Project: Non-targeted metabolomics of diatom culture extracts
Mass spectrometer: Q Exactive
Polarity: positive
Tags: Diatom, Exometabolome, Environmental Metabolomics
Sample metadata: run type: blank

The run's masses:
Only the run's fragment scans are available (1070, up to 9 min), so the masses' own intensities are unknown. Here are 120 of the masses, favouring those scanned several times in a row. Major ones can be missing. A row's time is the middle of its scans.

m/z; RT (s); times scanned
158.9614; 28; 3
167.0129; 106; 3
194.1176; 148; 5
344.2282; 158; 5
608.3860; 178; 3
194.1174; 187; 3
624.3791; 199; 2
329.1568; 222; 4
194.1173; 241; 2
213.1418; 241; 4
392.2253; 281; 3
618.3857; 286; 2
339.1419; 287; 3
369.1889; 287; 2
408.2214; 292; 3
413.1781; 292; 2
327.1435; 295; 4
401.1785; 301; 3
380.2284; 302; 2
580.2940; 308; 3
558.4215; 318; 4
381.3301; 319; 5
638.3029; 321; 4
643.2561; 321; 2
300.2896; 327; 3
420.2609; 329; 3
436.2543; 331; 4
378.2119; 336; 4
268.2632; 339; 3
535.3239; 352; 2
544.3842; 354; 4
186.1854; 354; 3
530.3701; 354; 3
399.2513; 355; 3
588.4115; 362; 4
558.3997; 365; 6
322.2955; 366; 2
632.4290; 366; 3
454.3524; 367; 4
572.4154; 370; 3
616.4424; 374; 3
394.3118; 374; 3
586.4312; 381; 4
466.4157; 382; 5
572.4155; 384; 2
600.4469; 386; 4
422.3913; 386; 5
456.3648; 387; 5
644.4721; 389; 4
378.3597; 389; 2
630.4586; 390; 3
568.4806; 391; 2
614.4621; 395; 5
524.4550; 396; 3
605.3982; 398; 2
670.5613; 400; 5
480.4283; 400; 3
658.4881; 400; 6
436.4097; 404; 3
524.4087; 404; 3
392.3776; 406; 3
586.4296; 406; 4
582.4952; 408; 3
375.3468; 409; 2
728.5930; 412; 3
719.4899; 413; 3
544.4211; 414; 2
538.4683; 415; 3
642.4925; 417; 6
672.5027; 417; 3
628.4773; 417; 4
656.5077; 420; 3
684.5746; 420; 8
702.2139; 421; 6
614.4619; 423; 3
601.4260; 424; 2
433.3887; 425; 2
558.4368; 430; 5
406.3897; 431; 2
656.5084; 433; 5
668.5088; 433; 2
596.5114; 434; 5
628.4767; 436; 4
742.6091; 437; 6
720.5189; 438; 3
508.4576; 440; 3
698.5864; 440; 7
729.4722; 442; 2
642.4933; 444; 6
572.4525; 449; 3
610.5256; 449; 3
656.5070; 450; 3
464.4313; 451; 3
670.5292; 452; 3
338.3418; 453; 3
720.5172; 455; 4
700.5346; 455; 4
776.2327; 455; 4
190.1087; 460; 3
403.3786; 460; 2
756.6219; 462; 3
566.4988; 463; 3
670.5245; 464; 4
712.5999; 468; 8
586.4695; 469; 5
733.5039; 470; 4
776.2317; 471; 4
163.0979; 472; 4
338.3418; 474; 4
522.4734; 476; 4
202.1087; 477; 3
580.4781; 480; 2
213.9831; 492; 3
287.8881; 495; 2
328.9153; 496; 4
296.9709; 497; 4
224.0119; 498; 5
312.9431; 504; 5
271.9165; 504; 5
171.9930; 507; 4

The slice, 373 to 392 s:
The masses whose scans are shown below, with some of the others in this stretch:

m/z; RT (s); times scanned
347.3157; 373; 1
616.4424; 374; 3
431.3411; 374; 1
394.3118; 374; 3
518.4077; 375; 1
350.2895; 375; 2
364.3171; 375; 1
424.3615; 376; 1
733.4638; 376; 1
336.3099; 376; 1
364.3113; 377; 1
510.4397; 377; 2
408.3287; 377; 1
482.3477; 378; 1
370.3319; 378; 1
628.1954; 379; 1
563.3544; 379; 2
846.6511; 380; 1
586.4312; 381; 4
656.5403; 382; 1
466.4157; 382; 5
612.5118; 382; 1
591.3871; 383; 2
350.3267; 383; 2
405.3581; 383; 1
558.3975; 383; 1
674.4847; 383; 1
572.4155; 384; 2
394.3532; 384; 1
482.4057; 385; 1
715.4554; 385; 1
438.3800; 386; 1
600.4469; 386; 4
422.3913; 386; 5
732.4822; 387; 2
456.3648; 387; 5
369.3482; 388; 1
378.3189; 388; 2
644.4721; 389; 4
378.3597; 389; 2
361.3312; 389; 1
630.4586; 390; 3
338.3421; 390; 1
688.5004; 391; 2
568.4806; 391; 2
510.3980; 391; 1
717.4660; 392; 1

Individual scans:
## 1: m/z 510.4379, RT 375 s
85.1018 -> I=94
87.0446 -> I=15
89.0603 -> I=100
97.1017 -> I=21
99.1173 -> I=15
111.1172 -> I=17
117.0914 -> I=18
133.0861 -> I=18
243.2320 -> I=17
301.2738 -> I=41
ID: [M+NH4]+ of C27H56O7; a weak lead is CCCCCCCCCCCCCCCOCCOCCOCCOCCOCCOCCO or something close to it. (p = 0.52). Class: Organooxygen compounds.
Peak formulas, by exact mass:
85.1018 = C6H13+
87.0446 = C4H7O2+
97.1017 = C7H13+
99.1173 = C7H15+
111.1172 = C8H15+
117.0914 = C6H13O2+
243.2320 = C15H31O2+

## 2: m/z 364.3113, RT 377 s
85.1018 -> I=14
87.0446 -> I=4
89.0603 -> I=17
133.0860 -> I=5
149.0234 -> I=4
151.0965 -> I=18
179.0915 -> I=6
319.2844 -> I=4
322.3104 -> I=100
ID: Low-mass fragments fit 89.0603 C4H9O2+, 85.1018 C6H13+. Often a marker: 89.0603 (polyethylene glycol unit); isomers are possible.

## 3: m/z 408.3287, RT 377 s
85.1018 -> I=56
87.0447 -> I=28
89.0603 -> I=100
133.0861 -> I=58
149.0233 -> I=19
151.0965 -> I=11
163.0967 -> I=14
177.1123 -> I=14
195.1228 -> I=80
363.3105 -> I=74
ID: [M+NH4]+ of C21H42O6; a weak lead is 2-[2-[2-(2-dodecoxyethoxy)ethoxy]ethoxy]ethyl formate, CCCCCCCCCCCCOCCOCCOCCOCCOC=O or something close to it. (p = 0.53). Class: Carboxylic acids and derivatives.
Peak formulas, by exact mass:
85.1018 = C6H13+
87.0447 = C4H7O2+
151.0965 = C6H15O4+
163.0967 = C7H15O4+
195.1228 = C8H19O5+
363.3105 = C20H43O5+ (CH3NO lost)

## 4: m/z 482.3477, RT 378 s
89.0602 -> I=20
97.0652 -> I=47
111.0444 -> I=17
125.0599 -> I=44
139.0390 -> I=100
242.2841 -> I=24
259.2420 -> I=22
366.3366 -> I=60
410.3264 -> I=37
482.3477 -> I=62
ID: Low-mass fragments fit 97.0652 C6H9O+, 89.0602 C4H9O2+. Often a marker: 89.0602 (polyethylene glycol unit); isomers are possible.

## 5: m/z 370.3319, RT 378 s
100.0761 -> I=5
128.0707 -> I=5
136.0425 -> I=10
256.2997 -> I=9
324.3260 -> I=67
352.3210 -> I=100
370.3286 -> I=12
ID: C22H44NO3+; most likely C22H43NO3 as [M+H]+. No structure assigned. (p = 0.99). Class: Fatty Acyls.
Peak formulas, by exact mass:
100.0761 = C5H10NO+
128.0707 = C6H10NO2+
256.2997 = C17H38N+
324.3260 = C21H42NO+ (CH2O2 lost)
352.3210 = C22H42NO2+ (H2O lost)
370.3286 = C22H44NO3+ precursor
Chance of each structure for C22H43NO3 [M+H]+:
CCCCCCCCCCCCCCCCCNC(=O)CCCC(=O)O (in silico), p=10%
CCCCCCCCCCCCCCCCN(C)C(=O)CCCC(=O)O (in silico), p=3%
something else, p=87%

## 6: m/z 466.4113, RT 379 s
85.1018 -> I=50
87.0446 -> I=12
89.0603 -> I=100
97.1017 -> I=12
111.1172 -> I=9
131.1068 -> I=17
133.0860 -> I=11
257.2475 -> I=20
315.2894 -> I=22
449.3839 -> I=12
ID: C25H56NO6+; most likely C25H52O6 as [M+NH4]+. No structure assigned. (p = 0.95).
Peak formulas, by exact mass:
85.1018 = C6H13+
87.0446 = C4H7O2+
97.1017 = C7H13+
111.1172 = C8H15+
131.1068 = C7H15O2+
449.3839 = C25H53O6+ (NH3 lost)
Chance of each structure for C25H52O6 [M+NH4]+:
CCCCCCCCCCCCOCCOCCOCC(C)OCC(C)OCC(C)O (in silico), p=11%
CCCCCCCCCCCCOCC(C)OCC(C)OCC(C)OCCOCCO, p=6%
something else, p=83%

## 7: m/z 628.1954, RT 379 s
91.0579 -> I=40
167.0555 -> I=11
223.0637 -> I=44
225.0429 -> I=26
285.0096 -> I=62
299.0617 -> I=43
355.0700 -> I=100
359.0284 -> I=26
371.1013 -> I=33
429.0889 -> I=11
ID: Likely siloxane background ion. (p = 0.95)

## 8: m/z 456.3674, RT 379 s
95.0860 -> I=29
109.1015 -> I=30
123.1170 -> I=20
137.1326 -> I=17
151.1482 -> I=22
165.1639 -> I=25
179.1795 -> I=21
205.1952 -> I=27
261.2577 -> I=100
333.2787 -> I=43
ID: Precursor ion composition C26H50NO5+; no structure assigned.
Peak formulas, by exact mass:
95.0860 = C7H11+
109.1015 = C8H13+
123.1170 = C9H15+
137.1326 = C10H17+
151.1482 = C11H19+
165.1639 = C12H21+
179.1795 = C13H23+
205.1952 = C15H25+
261.2577 = C19H33+

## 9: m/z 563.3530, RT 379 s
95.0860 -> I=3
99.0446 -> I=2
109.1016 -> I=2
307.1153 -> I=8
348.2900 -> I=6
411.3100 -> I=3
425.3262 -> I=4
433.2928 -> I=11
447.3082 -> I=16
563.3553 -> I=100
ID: Best ion formula, uncertain: C30H52NaO8+.
Peak formulas, by exact mass:
95.0860 = C7H11+
99.0446 = C5H7O2+
109.1016 = C8H13+
307.1153 = C14H20NaO6+
433.2928 = C24H42NaO5+
447.3082 = C25H44NaO5+
563.3553 = C30H52NaO8+ precursor

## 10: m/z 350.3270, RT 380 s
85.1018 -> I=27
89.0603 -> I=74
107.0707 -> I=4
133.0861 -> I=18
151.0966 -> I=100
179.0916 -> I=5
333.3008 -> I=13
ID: C19H44NO4+; most likely C19H40O4 as [M+NH4]+. No structure assigned. (p = 0.92). Class: Organooxygen compounds.
Peak formulas, by exact mass:
85.1018 = C6H13+
107.0707 = C4H11O3+
151.0966 = C6H15O4+
333.3008 = C19H41O4+ (NH3 lost)
Chance of each structure for C19H40O4 [M+NH4]+:
2-[2-(2-tridecoxyethoxy)ethoxy]ethanol, CCCCCCCCCCCCCOCCOCCOCCO, p=50%
2-[2-(2-tridecan-2-yloxyethoxy)ethoxy]ethanol, CCCCCCCCCCCC(C)OCCOCCOCCO, p=9%
something else, p=41%

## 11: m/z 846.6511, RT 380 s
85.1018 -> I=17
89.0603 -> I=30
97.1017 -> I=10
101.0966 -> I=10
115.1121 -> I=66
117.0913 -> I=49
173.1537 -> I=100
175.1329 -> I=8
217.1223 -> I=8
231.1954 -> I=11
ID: C43H92NO14+; most likely C43H88O14 as [M+NH4]+. No structure assigned. (p = 0.81).
Peak formulas, by exact mass:
85.1018 = C6H13+
89.0603 = C4H9O2+
97.1017 = C7H13+
101.0966 = C6H13O+
115.1121 = C7H15O+
117.0913 = C6H13O2+
173.1537 = C10H21O2+
175.1329 = C9H19O3+
217.1223 = C14H17O2+
231.1954 = C13H27O3+
Chance of each structure for C43H88O14 [M+NH4]+:
CCCCOCC(C)OCC(C)OCC(C)OCC(C)OCC(C)OCC(C)OCC(C)OCC(C)OCC(C)OCC(C)OCC(C)OCC(C)OCC(C)O (in silico), p=17%
CCCCOC(C)COC(C)COC(C)COC(C)COC(C)COC(C)COC(C)COC(C)COC(C)COC(C)COC(C)COC(C)COC(C)CO, p=9%
something else, p=74%

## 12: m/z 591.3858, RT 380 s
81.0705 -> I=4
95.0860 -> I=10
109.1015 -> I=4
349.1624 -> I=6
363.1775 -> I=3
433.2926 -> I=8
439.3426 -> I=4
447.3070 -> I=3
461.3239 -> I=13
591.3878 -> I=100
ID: Best ion formula, uncertain: C32H56NaO8+.
Peak formulas, by exact mass:
81.0705 = C6H9+
95.0860 = C7H11+
109.1015 = C8H13+
349.1624 = C17H26NaO6+
363.1775 = C18H28NaO6+
433.2926 = C24H42NaO5+
447.3070 = C25H44NaO5+
461.3239 = C26H46NaO5+
591.3878 = C32H56NaO8+ precursor

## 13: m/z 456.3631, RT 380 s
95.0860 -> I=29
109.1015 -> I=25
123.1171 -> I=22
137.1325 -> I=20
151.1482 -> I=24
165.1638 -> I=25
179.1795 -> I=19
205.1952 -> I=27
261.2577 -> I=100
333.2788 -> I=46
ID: Low-mass fragments fit 165.1638 C12H21+, 151.1482 C11H19+, 137.1325 C10H17+, 123.1171 C9H15+, 109.1015 C8H13+, 95.0860 C7H11+.

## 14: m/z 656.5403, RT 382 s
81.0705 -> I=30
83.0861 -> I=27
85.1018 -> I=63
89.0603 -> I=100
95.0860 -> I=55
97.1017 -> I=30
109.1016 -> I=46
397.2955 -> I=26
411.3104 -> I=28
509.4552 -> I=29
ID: Low-mass fragments fit 109.1016 C8H13+, 97.1017 C7H13+, 95.0860 C7H11+, 89.0603 C4H9O2+, 85.1018 C6H13+, 83.0861 C6H11+, 81.0705 C6H9+. Often a marker: 89.0603 (polyethylene glycol unit); isomers are possible.

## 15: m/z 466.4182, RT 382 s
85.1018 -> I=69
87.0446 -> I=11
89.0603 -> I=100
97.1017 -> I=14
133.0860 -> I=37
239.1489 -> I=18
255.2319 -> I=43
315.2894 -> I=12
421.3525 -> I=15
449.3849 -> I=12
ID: Low-mass fragments fit 97.1017 C7H13+, 89.0603 C4H9O2+, 87.0446 C4H7O2+, 85.1018 C6H13+. Often a marker: 89.0603 (polyethylene glycol unit); isomers are possible.

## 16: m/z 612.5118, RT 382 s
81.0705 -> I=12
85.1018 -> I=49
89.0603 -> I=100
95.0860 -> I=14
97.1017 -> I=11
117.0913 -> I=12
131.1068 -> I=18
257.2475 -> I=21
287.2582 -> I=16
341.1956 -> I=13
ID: Low-mass fragments fit 97.1017 C7H13+, 95.0860 C7H11+, 89.0603 C4H9O2+, 85.1018 C6H13+, 81.0705 C6H9+. Often a marker: 89.0603 (polyethylene glycol unit); isomers are possible. Ranked ion formulas (unconfirmed): C36H71NO4P+ 0.16.

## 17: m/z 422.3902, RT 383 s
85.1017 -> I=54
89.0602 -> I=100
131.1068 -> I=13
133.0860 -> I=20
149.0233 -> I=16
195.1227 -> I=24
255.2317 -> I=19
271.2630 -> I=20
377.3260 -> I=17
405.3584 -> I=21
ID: Low-mass fragments fit 89.0602 C4H9O2+, 85.1017 C6H13+. Often a marker: 89.0602 (polyethylene glycol unit); isomers are possible.

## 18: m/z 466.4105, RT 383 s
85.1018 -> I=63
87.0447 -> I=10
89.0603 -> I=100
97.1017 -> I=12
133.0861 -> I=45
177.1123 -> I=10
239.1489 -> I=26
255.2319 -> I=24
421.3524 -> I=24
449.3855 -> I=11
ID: C25H56NO6+; most likely C25H52O6 as [M+NH4]+. No structure assigned. (p = 0.92). Class: Organooxygen compounds.
Peak formulas, by exact mass:
85.1018 = C6H13+
87.0447 = C4H7O2+
97.1017 = C7H13+
239.1489 = C10H23O6+
255.2319 = C16H31O2+
421.3524 = C23H49O6+ (C2H7N lost)
449.3855 = C25H53O6+ (NH3 lost)
Chance of each structure for C25H52O6 [M+NH4]+:
CCCCCCCCCCCCCCCOCCOCCOCCOCCOCCO, p=44%
something else, p=56%

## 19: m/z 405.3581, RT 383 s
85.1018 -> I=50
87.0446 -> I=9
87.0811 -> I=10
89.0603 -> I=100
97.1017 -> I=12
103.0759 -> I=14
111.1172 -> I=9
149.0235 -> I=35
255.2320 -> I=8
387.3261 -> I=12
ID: C23H49O5+; most likely C23H48O5 as [M+H]+. No structure assigned. (p = 0.96). Class: Organooxygen compounds.
Peak formulas, by exact mass:
85.1018 = C6H13+
87.0446 = C4H7O2+
87.0811 = C5H11O+
97.1017 = C7H13+
103.0759 = C5H11O2+
111.1172 = C8H15+
Chance of each structure for C23H48O5 [M+H]+:
CCCCCCCCCCCCCOCC(C)OCC(C)OCCOCCO, p=26%
something else, p=74%

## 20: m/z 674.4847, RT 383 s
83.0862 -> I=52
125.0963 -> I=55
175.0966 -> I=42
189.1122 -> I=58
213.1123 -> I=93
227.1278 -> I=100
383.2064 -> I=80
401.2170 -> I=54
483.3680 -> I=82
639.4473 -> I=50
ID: Best ion formula, uncertain: C36H68NO10+.
Peak formulas, by exact mass:
83.0862 = C6H11+
125.0963 = C8H13O+
175.0966 = C8H15O4+
189.1122 = C9H17O4+
213.1123 = C11H17O4+
227.1278 = C12H19O4+
401.2170 = C20H33O8+
483.3680 = C28H51O6+
639.4473 = C36H63O9+ (H2O + NH3 lost)

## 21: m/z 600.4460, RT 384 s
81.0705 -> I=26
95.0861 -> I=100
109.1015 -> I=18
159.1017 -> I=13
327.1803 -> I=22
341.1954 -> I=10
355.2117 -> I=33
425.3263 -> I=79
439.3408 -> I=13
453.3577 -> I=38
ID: Best ion formula, uncertain: C33H62NO8+.
Peak formulas, by exact mass:
81.0705 = C6H9+
95.0861 = C7H11+
109.1015 = C8H13+
159.1017 = C8H15O3+
327.1803 = C17H27O6+
341.1954 = C18H29O6+
355.2117 = C19H31O6+
425.3263 = C25H45O5+
439.3408 = C26H47O5+
453.3577 = C27H49O5+

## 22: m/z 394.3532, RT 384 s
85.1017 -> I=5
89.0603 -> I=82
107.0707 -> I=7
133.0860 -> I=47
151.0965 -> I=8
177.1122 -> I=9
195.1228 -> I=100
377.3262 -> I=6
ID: C21H48NO5+; most likely C21H44O5 as [M+NH4]+. No structure assigned. (p = 0.98). Class: Organooxygen compounds.
Peak formulas, by exact mass:
85.1017 = C6H13+
107.0707 = C4H11O3+
151.0965 = C6H15O4+
195.1228 = C8H19O5+
377.3262 = C21H45O5+ (NH3 lost)
Chance of each structure for C21H44O5 [M+NH4]+:
2-[2-[2-(2-tridecoxyethoxy)ethoxy]ethoxy]ethanol, CCCCCCCCCCCCCOCCOCCOCCOCCO, p=13%
2-[2-[2-(2-tridecan-7-yloxyethoxy)ethoxy]ethoxy]ethanol, CCCCCCC(CCCCCC)OCCOCCOCCOCCO, p=6%
CCCCCCCCCCCC(C)OCCOCCOCCOCCO (in silico), p=4%
something else, p=77%

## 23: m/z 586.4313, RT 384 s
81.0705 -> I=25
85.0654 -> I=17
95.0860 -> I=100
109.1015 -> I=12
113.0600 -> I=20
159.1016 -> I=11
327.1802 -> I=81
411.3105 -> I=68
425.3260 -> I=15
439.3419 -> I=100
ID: Best ion formula, uncertain: C32H60NO8+.
Peak formulas, by exact mass:
81.0705 = C6H9+
85.0654 = C5H9O+
95.0860 = C7H11+
109.1015 = C8H13+
113.0600 = C6H9O2+
159.1016 = C8H15O3+
327.1802 = C17H27O6+
411.3105 = C24H43O5+
425.3260 = C25H45O5+
439.3419 = C26H47O5+

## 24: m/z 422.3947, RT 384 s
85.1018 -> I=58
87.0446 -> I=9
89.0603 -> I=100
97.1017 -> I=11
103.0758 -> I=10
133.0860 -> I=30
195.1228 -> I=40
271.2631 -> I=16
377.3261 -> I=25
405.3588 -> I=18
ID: Low-mass fragments fit 103.0758 C5H11O2+, 97.1017 C7H13+, 89.0603 C4H9O2+, 87.0446 C4H7O2+, 85.1018 C6H13+. Often a marker: 89.0603 (polyethylene glycol unit); isomers are possible.

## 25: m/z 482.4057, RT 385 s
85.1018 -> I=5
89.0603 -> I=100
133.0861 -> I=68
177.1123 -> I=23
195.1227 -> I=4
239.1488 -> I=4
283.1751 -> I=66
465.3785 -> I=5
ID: C25H56NO7+; most likely C25H52O7 as [M+NH4]+. No structure assigned. (p = 0.92).
Peak formulas, by exact mass:
85.1018 = C6H13+
195.1227 = C8H19O5+
239.1488 = C10H23O6+
283.1751 = C12H27O7+
465.3785 = C25H53O7+ (NH3 lost)
Chance of each structure for C25H52O7 [M+NH4]+:
CCCCCCCCCCCCCOCCOCCOCCOCCOCCOCCO, p=28%
CCCCCCCCCCCC(C)OCCOCCOCCOCCOCCOCCO (in silico), p=6%
something else, p=66%

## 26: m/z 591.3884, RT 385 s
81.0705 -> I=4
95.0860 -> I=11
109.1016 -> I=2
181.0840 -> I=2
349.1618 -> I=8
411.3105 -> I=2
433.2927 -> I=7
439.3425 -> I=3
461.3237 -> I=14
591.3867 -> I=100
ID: Best ion formula, uncertain: C32H56NaO8+.
Peak formulas, by exact mass:
81.0705 = C6H9+
95.0860 = C7H11+
109.1016 = C8H13+
181.0840 = C8H14NaO3+
349.1618 = C17H26NaO6+
433.2927 = C24H42NaO5+
461.3237 = C26H46NaO5+
591.3867 = C32H56NaO8+ precursor

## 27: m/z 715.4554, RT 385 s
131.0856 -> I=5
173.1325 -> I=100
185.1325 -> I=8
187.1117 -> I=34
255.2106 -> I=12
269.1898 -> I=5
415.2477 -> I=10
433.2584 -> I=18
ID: Low-mass fragments fit 173.1325 C13H17+, 131.0856 C10H11+. Ranked ion formulas (unconfirmed): C45H63O7+ 0.48; C38H68O10P+ 0.43.

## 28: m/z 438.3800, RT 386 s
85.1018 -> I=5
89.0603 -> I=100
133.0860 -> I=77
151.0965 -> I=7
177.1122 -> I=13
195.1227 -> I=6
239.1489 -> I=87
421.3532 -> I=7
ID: C23H52NO6+; most likely C23H48O6 as [M+NH4]+. No structure assigned. (p = 0.95). Class: Organooxygen compounds.
Peak formulas, by exact mass:
85.1018 = C6H13+
151.0965 = C6H15O4+
195.1227 = C8H19O5+
239.1489 = C10H23O6+
421.3532 = C23H49O6+ (NH3 lost)
Chance of each structure for C23H48O6 [M+NH4]+:
2-[2-[2-[2-(2-tridecoxyethoxy)ethoxy]ethoxy]ethoxy]ethanol, CCCCCCCCCCCCCOCCOCCOCCOCCOCCO, p=22%
CCCCCCCCCCCC(C)OCCOCCOCCOCCOCCO (in silico), p=5%
something else, p=73%

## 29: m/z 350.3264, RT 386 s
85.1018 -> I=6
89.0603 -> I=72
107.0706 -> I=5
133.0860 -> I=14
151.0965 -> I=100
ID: [M+NH4]+ of C19H40O4; a weak lead is 2-[2-(2-tridecoxyethoxy)ethoxy]ethanol, CCCCCCCCCCCCCOCCOCCOCCO or something close to it. (p = 0.50). Class: Organooxygen compounds.
Peak formulas, by exact mass:
85.1018 = C6H13+
107.0706 = C4H11O3+
151.0965 = C6H15O4+

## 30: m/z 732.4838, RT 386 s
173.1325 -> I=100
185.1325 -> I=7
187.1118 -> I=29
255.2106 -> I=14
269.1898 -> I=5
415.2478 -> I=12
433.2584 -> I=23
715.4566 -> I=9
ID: Ranked ion formulas (unconfirmed): C45H66NO7+ 0.62; C37H70N3O9S+ 0.09. If C45H66NO7+: fragments: 715.4566 C45H63O7+, 433.2584 C25H37O6+, 415.2478 C25H35O5+, 269.1898 C19H25O+, 255.2106 C19H27+, 187.1118 C13H15O+, 185.1325 C14H17+, 173.1325 C13H17+.

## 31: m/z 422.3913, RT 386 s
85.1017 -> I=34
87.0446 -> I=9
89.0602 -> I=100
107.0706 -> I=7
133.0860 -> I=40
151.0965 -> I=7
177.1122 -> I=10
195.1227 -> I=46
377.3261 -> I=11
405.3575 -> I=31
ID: Low-mass fragments fit 107.0706 C4H11O3+, 89.0602 C4H9O2+, 87.0446 C4H7O2+, 85.1017 C6H13+. Often a marker: 89.0602 (polyethylene glycol unit); isomers are possible.

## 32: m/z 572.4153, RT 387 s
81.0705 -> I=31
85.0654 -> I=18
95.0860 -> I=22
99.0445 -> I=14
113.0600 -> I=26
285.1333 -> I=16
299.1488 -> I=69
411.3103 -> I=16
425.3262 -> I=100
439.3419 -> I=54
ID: Best ion formula, uncertain: C31H58NO8+.
Peak formulas, by exact mass:
81.0705 = C6H9+
85.0654 = C5H9O+
95.0860 = C7H11+
99.0445 = C5H7O2+
113.0600 = C6H9O2+
285.1333 = C14H21O6+
299.1488 = C15H23O6+
411.3103 = C24H43O5+
425.3262 = C25H45O5+
439.3419 = C26H47O5+

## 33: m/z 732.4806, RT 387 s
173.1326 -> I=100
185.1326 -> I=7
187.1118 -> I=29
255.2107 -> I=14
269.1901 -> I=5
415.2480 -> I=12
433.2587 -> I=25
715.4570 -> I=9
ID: Ranked ion formulas (unconfirmed): C38H71NO10P+ 0.64; C40H66N3O9+ 0.17; C45H66NO7+ 0.16. If C38H71NO10P+: fragment formulas: 715.4570 C38H68O10P+, 433.2587 C18H42O9P+, 415.2480 C18H40O8P+, 255.2107 C19H27+, 187.1118 C13H15O+, 185.1326 C14H17+, 173.1326 C13H17+.

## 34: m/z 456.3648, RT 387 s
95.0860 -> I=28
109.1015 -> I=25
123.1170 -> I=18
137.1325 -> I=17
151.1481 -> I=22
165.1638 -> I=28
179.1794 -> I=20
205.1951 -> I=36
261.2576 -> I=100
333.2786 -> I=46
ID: Low-mass fragments fit 165.1638 C12H21+, 151.1481 C11H19+, 137.1325 C10H17+, 123.1170 C9H15+, 109.1015 C8H13+, 95.0860 C7H11+.

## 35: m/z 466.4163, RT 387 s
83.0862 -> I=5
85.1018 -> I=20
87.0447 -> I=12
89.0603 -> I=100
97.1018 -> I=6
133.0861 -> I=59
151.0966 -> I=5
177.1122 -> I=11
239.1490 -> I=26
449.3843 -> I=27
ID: Low-mass fragments fit 97.1018 C7H13+, 89.0603 C4H9O2+, 87.0447 C4H7O2+, 85.1018 C6H13+. Often a marker: 89.0603 (polyethylene glycol unit); isomers are possible.

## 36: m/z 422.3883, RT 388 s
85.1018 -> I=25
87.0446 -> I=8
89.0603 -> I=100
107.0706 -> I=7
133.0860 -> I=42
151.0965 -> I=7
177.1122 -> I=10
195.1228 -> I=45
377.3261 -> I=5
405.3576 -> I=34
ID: Low-mass fragments fit 107.0706 C4H11O3+, 89.0603 C4H9O2+, 87.0446 C4H7O2+, 85.1018 C6H13+. Often a marker: 89.0603 (polyethylene glycol unit); isomers are possible.

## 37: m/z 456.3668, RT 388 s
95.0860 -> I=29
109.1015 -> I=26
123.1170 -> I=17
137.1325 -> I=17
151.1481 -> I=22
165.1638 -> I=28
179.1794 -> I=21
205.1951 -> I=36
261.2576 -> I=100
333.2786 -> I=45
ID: Ranked ion formulas (unconfirmed): C26H50NO5+ 0.73. If C26H50NO5+: fragments: 261.2576 C19H33+, 205.1951 C15H25+, 179.1794 C13H23+, 165.1638 C12H21+, 151.1481 C11H19+, 137.1325 C10H17+, 123.1170 C9H15+, 109.1015 C8H13+, 95.0860 C7H11+.

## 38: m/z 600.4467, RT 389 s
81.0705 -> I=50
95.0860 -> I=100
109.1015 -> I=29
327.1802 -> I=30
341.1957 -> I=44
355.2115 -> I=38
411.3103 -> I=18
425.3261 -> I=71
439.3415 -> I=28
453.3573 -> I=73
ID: Best ion formula, uncertain: C33H62NO8+.
Peak formulas, by exact mass:
81.0705 = C6H9+
95.0860 = C7H11+
109.1015 = C8H13+
327.1802 = C17H27O6+
341.1957 = C18H29O6+
355.2115 = C19H31O6+
411.3103 = C24H43O5+
425.3261 = C25H45O5+
439.3415 = C26H47O5+
453.3573 = C27H49O5+

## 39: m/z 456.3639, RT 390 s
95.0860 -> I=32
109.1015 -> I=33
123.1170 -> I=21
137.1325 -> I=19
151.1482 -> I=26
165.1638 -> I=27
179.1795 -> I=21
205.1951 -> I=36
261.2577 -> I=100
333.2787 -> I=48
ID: Low-mass fragments fit 165.1638 C12H21+, 151.1482 C11H19+, 137.1325 C10H17+, 123.1170 C9H15+, 109.1015 C8H13+, 95.0860 C7H11+.

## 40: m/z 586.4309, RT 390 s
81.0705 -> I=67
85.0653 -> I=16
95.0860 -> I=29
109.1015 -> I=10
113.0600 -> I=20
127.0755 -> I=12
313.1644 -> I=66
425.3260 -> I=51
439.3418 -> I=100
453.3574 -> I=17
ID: Best ion formula, uncertain: C32H60NO8+. (p = 0.68).
Peak formulas, by exact mass:
81.0705 = C6H9+
85.0653 = C5H9O+
95.0860 = C7H11+
109.1015 = C8H13+
113.0600 = C6H9O2+
127.0755 = C7H11O2+
313.1644 = C16H25O6+
425.3260 = C25H45O5+
439.3418 = C26H47O5+
453.3574 = C27H49O5+

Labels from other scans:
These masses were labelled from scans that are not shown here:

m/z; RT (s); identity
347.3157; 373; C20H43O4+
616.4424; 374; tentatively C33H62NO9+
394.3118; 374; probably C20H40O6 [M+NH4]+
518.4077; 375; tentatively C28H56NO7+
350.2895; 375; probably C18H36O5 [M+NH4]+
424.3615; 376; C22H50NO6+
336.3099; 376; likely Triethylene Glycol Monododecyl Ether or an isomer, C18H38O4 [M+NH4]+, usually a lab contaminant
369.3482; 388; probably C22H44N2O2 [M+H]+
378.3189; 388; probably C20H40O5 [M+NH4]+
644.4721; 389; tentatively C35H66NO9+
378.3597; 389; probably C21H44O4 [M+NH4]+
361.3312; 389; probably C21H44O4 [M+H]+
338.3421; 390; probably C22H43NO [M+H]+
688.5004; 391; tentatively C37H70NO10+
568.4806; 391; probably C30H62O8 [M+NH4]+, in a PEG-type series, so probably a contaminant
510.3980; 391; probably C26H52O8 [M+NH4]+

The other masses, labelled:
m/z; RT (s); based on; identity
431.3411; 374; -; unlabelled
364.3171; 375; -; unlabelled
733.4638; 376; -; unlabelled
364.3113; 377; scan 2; unlabelled
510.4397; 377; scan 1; tentatively CCCCCCCCCCCCCCCOCCOCCOCCOCCOCCOCCO or an isomer, C27H56O7 [M+NH4]+, usually a lab contaminant
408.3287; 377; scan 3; tentatively 2-[2-[2-(2-dodecoxyethoxy)ethoxy]ethoxy]ethyl formate or an isomer, C21H42O6 [M+NH4]+, usually a lab contaminant
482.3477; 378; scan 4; unlabelled
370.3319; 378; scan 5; probably C22H43NO3 [M+H]+
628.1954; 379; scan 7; probably a siloxane background ion
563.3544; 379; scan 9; tentatively C30H52NaO8+
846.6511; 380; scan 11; probably C43H88O14 [M+NH4]+
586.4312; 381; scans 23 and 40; tentatively C32H60NO8+
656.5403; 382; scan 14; unlabelled
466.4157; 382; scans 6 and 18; probably C25H52O6 [M+NH4]+
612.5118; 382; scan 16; unlabelled
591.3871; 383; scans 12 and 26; tentatively C32H56NaO8+
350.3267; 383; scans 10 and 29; tentatively 2-[2-(2-tridecoxyethoxy)ethoxy]ethanol or an isomer, C19H40O4 [M+NH4]+, usually a lab contaminant
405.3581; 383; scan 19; probably C23H48O5 [M+H]+
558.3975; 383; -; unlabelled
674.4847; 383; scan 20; tentatively C36H68NO10+
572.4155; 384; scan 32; tentatively C31H58NO8+
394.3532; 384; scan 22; probably C21H44O5 [M+NH4]+
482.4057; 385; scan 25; probably C25H52O7 [M+NH4]+
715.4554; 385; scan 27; unlabelled
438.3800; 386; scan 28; probably C23H48O6 [M+NH4]+
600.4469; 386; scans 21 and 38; tentatively C33H62NO8+
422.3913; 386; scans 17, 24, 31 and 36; unlabelled
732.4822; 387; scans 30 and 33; unlabelled
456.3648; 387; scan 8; C26H50NO5+
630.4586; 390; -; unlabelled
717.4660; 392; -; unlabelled